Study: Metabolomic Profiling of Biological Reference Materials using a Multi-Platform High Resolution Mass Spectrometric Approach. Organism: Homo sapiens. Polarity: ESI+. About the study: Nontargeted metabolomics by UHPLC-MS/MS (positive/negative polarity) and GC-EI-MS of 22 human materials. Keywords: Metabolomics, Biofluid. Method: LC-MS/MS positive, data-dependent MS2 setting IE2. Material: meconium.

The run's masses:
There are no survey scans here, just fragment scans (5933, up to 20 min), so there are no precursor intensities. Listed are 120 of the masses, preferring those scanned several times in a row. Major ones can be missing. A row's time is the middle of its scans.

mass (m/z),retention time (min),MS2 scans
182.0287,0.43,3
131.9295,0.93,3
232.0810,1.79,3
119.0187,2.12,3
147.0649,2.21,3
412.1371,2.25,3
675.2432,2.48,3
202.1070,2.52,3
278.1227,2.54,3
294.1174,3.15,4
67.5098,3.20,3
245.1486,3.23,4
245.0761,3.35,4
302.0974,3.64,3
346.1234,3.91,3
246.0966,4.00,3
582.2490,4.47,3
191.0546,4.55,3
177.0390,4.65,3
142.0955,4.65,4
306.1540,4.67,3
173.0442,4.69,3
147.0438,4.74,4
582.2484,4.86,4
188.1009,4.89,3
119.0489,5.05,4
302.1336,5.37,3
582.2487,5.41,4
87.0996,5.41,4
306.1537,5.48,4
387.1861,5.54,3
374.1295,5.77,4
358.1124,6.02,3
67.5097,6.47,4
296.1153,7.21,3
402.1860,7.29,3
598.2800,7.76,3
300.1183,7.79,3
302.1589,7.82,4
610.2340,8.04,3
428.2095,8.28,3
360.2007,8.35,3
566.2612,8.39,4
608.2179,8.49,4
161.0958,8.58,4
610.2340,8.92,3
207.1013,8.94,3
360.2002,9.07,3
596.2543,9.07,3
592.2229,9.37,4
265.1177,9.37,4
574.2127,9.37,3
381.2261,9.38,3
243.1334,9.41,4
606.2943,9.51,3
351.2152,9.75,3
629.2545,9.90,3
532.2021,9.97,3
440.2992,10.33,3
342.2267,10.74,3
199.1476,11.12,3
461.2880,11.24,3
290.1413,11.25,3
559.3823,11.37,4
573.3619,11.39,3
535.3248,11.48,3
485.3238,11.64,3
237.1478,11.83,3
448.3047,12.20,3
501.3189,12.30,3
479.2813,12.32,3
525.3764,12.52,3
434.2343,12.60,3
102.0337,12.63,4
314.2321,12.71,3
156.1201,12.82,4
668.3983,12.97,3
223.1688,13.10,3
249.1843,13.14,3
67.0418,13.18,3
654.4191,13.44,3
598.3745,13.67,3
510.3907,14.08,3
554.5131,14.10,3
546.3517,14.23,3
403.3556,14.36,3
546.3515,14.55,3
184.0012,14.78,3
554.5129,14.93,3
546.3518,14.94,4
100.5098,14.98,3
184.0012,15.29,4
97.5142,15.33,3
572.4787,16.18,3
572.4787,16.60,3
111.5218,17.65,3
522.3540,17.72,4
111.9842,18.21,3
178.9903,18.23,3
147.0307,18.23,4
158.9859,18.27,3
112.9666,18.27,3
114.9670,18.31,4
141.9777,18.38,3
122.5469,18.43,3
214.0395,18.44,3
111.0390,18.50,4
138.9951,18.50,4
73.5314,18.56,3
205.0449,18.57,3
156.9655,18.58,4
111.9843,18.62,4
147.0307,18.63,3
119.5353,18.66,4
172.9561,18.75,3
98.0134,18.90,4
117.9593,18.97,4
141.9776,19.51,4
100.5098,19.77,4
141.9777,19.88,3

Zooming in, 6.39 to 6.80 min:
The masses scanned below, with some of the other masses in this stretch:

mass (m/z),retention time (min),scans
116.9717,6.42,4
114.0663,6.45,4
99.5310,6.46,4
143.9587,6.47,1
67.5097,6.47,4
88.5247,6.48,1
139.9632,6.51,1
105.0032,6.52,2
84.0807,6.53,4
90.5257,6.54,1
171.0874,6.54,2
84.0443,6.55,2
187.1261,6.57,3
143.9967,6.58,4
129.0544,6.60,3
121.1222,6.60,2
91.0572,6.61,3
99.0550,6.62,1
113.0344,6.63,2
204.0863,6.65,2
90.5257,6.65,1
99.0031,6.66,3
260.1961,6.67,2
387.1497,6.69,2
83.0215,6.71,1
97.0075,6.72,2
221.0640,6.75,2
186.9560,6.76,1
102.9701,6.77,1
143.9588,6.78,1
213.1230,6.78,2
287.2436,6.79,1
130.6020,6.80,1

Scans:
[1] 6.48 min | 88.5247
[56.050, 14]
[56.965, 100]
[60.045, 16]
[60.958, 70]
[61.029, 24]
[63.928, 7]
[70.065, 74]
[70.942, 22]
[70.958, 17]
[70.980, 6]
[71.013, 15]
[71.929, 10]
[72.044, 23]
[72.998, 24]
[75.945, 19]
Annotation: Not annotated.

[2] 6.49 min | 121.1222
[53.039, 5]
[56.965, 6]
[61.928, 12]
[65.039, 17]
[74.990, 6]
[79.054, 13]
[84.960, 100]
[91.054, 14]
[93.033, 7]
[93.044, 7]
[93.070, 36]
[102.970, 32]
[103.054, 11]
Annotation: No annotation.

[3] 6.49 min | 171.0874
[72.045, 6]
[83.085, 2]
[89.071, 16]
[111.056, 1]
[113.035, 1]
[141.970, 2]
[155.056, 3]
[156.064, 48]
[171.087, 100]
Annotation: Composition C6H11N4O2+; not identified further. (p = 1.00).
Peaks: 72.045: C3H6NO+ loss of C3H5N3O; 89.071: C3H9N2O+ loss of C3H2N2O; 155.056: C5H7N4O2+ loss of CH4; 156.064: C5H8N4O2+•; 171.087: C6H11N4O2+ precursor

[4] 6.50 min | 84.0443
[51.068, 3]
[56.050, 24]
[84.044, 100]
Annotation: Ion C4H6NO+, likely [M+H]+ of C4H5NO; structure open. This scan alone may not settle the call. (p = 0.80).
Peaks: 56.050: C3H6N+ loss of CO; 84.044: C4H6NO+ precursor

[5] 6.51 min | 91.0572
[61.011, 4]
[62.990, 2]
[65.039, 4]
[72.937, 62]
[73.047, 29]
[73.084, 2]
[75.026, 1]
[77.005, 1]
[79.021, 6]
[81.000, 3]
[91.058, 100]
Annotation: Mass differences fit H2O to 73.047.

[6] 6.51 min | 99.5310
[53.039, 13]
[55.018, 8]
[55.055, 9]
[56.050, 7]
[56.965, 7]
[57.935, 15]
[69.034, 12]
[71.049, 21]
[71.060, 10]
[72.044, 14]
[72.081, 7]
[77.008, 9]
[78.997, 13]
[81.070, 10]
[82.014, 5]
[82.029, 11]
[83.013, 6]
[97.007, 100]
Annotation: Not annotated.

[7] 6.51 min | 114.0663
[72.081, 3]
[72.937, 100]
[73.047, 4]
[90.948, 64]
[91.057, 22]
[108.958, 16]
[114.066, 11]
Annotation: Tentative composition C4H8N3O+. This spectrum alone may not be enough to confirm it. Much of the strong signal is not assigned to this ion.

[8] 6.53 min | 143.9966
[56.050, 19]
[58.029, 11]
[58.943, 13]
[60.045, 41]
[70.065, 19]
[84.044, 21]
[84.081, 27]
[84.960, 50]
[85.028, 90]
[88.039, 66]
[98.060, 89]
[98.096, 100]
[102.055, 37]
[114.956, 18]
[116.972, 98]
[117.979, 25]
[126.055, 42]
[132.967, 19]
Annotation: Unknown.

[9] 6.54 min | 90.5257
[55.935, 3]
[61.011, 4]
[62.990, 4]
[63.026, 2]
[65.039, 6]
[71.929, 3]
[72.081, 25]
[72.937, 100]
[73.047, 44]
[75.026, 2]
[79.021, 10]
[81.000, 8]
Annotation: Not annotated.

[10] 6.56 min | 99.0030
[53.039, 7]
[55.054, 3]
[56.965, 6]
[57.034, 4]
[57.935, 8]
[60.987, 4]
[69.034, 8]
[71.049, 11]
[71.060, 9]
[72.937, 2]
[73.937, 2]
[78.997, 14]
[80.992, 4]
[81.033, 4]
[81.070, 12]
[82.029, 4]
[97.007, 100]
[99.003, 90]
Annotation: Mass differences fit HF to 78.997.

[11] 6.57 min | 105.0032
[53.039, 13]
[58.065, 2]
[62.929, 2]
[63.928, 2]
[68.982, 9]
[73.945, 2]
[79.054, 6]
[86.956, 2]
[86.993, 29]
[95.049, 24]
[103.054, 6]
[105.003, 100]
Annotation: Mass differences fit H2O to 86.993, 2 H2O to 68.982.

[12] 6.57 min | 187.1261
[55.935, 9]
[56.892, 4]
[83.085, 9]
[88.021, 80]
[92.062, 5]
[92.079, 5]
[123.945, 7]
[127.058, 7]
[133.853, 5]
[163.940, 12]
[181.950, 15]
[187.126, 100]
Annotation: [M+H]+ of C9H18N2S; best candidate, uncertain: 3-cyclohexyl-1,1-dimethylthiourea, CN(C)C(=S)NC1CCCCC1. This scan alone may not settle the call. (p = 0.53).
Structure candidates for C9H18N2S [M+H]+, most likely first: 3-cyclohexyl-1,1-dimethylthiourea, CN(C)C(=S)NC1CCCCC1: 53%; other: 47%
Peaks: 83.085: C6H11+ loss of C3H8N2S; 88.021: C3H6NS+ loss of C6H13N; 127.058: C7H11S+ loss of C2H8N2; 187.126: C9H19N2S+ precursor

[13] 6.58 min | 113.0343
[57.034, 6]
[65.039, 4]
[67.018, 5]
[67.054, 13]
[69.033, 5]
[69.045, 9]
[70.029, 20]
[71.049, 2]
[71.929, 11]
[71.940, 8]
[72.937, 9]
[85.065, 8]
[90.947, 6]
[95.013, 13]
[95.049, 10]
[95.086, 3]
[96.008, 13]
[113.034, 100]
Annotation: [M+H]+ of C4H4N2O2, probably Uracil, O=c1cc[nH]c(=O)[nH]1.

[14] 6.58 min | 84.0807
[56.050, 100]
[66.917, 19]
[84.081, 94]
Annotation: Composition C5H10N+; not identified further. This scan alone may not settle the call. (p = 0.98).
Peaks: 56.050: C3H6N+ loss of C2H4; 84.081: C5H10N+ precursor

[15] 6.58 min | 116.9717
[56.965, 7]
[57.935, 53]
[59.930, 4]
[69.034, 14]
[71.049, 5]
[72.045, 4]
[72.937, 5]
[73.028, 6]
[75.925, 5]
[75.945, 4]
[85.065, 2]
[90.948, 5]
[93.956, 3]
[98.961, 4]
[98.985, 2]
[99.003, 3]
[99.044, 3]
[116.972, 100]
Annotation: Reads as inorganic or metal-containing ion. (p = 0.80)

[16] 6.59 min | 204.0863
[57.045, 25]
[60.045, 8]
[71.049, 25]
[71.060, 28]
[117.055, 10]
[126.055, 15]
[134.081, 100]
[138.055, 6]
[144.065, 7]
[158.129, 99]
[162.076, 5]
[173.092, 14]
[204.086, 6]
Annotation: Composition C8H14NO5+; not identified further. This scan alone may not settle the call.

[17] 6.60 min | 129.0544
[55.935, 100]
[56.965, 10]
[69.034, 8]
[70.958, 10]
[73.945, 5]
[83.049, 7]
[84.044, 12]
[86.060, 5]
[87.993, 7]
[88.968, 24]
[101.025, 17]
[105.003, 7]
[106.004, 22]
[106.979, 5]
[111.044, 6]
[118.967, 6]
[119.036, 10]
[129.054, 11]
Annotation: Tentative composition C6H9O3+. Much of the strong signal is not assigned to this ion.

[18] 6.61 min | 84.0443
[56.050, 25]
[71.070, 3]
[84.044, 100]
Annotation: Ion C4H6NO+, likely [M+H]+ of C4H5NO; structure open. This scan alone may not settle the call. (p = 0.84).
Structure candidates for C4H5NO [M+H]+, most likely first: 3-methylideneazetidin-2-one, C=C1CNC1=O: 7%; allyl isocyanate, C=CCN=C=O: 4%; 3-ethenylaziridin-2-one, C=CC1NC1=O: 3%; other: 86%
Peaks: 56.050: C3H6N+ loss of CO; 84.044: C4H6NO+ precursor

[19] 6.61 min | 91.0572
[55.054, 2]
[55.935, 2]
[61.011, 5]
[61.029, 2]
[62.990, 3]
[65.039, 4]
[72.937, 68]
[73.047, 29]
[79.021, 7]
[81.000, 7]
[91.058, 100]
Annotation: Mass differences fit H2O to 73.047.

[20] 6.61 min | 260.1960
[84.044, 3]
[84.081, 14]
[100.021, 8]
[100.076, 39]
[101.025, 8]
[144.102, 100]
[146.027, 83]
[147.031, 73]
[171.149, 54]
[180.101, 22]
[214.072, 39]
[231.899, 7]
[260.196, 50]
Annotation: Composition C12H26N3O3+; not identified further. This scan alone may not settle the call.

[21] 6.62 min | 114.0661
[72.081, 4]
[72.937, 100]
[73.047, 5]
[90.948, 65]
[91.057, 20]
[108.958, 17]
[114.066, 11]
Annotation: Tentative composition C4H8N3O+. This spectrum alone may not be enough to confirm it. Much of the strong signal is not assigned to this ion.

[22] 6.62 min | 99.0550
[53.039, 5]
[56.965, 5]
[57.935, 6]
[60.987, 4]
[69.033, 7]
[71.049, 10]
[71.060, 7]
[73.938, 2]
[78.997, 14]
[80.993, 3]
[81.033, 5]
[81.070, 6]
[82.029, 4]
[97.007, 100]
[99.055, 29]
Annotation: Composition C4H7N2O+; not identified further. This scan alone may not settle the call.

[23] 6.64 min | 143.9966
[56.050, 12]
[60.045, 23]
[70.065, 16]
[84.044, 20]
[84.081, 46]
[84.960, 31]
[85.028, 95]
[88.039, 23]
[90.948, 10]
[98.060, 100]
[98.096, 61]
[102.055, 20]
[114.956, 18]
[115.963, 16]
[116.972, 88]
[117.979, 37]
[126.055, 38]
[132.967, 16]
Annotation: No confident match or formula.

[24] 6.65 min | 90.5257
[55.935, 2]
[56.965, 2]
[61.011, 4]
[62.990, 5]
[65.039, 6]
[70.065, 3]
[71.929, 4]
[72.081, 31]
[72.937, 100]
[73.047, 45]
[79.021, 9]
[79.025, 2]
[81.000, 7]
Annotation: Not annotated.

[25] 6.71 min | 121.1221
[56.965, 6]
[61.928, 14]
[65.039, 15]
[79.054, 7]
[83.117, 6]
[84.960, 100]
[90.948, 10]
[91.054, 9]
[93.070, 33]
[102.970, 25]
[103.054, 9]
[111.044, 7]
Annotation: No confident match or formula.

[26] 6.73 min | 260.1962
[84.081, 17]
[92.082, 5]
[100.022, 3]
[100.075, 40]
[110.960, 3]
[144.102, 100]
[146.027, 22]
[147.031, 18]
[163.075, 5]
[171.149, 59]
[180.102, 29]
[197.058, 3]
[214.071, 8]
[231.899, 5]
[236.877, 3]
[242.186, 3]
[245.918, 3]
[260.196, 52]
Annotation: Ion C12H26N3O3+, likely [M+H]+ of C12H25N3O3; structure open. (p = 0.89). Class: Carboxylic acids and derivatives. This scan alone may not settle the call.
Peaks: 84.081: C5H10N+ loss of C7H16N2O3; 100.075: C5H10NO+ loss of C7H16N2O2; 144.102: C7H14NO2+ loss of C5H12N2O; 171.149: C9H19N2O+ loss of C3H7NO2; 260.196: C12H26N3O3+ precursor

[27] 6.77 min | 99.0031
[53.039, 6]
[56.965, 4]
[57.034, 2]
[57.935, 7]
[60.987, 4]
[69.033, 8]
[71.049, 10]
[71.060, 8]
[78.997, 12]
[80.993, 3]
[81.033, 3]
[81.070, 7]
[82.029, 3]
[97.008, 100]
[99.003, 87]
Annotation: Mass differences fit HF to 78.997.

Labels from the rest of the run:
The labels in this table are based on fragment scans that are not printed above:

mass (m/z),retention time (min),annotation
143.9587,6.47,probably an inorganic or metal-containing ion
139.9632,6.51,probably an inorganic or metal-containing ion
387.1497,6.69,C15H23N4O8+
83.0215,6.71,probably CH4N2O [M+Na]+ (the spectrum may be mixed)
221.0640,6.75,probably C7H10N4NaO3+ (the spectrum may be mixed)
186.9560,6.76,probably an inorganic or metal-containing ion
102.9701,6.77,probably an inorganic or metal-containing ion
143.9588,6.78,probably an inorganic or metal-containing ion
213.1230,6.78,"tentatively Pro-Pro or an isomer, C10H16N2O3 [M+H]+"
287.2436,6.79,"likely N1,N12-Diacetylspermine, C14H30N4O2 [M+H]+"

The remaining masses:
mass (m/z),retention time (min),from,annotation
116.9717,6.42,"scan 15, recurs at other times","probably an inorganic or metal-containing ion (perhaps background, or a peak's tail)"
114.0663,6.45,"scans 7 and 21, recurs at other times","tentatively C4H8N3O+ (the spectrum may be mixed) (perhaps background, or a peak's tail)"
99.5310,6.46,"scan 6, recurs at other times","unlabelled (perhaps background, or a peak's tail)"
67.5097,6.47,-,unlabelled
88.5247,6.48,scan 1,unlabelled
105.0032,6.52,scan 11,unlabelled
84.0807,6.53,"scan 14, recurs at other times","probably C5H10N+ (perhaps background, or a peak's tail)"
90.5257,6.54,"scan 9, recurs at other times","unlabelled (perhaps background, or a peak's tail)"
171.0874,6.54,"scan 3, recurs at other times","C6H11N4O2+ (perhaps background, or a peak's tail)"
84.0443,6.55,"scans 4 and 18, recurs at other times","probably C4H5NO [M+H]+ (perhaps background, or a peak's tail)"
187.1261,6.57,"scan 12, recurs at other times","tentatively 3-cyclohexyl-1,1-dimethylthiourea, C9H18N2S [M+H]+ (perhaps background, or a peak's tail)"
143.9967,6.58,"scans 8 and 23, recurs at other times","unlabelled (perhaps background, or a peak's tail)"
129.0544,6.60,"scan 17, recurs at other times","tentatively C6H9O3+ (the spectrum may be mixed) (perhaps background, or a peak's tail)"
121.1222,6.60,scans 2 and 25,unlabelled
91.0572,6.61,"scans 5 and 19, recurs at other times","unlabelled (perhaps background, or a peak's tail)"
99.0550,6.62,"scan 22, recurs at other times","probably C4H7N2O+ (perhaps background, or a peak's tail)"
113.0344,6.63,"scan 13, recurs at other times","likely Uracil, C4H4N2O2 [M+H]+ (perhaps background, or a peak's tail)"
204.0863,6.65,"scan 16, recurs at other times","probably C8H14NO5+ (perhaps background, or a peak's tail)"
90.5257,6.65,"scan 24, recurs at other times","unlabelled (perhaps background, or a peak's tail)"
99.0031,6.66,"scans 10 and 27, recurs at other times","unlabelled (perhaps background, or a peak's tail)"
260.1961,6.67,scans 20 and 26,probably C12H25N3O3 [M+H]+
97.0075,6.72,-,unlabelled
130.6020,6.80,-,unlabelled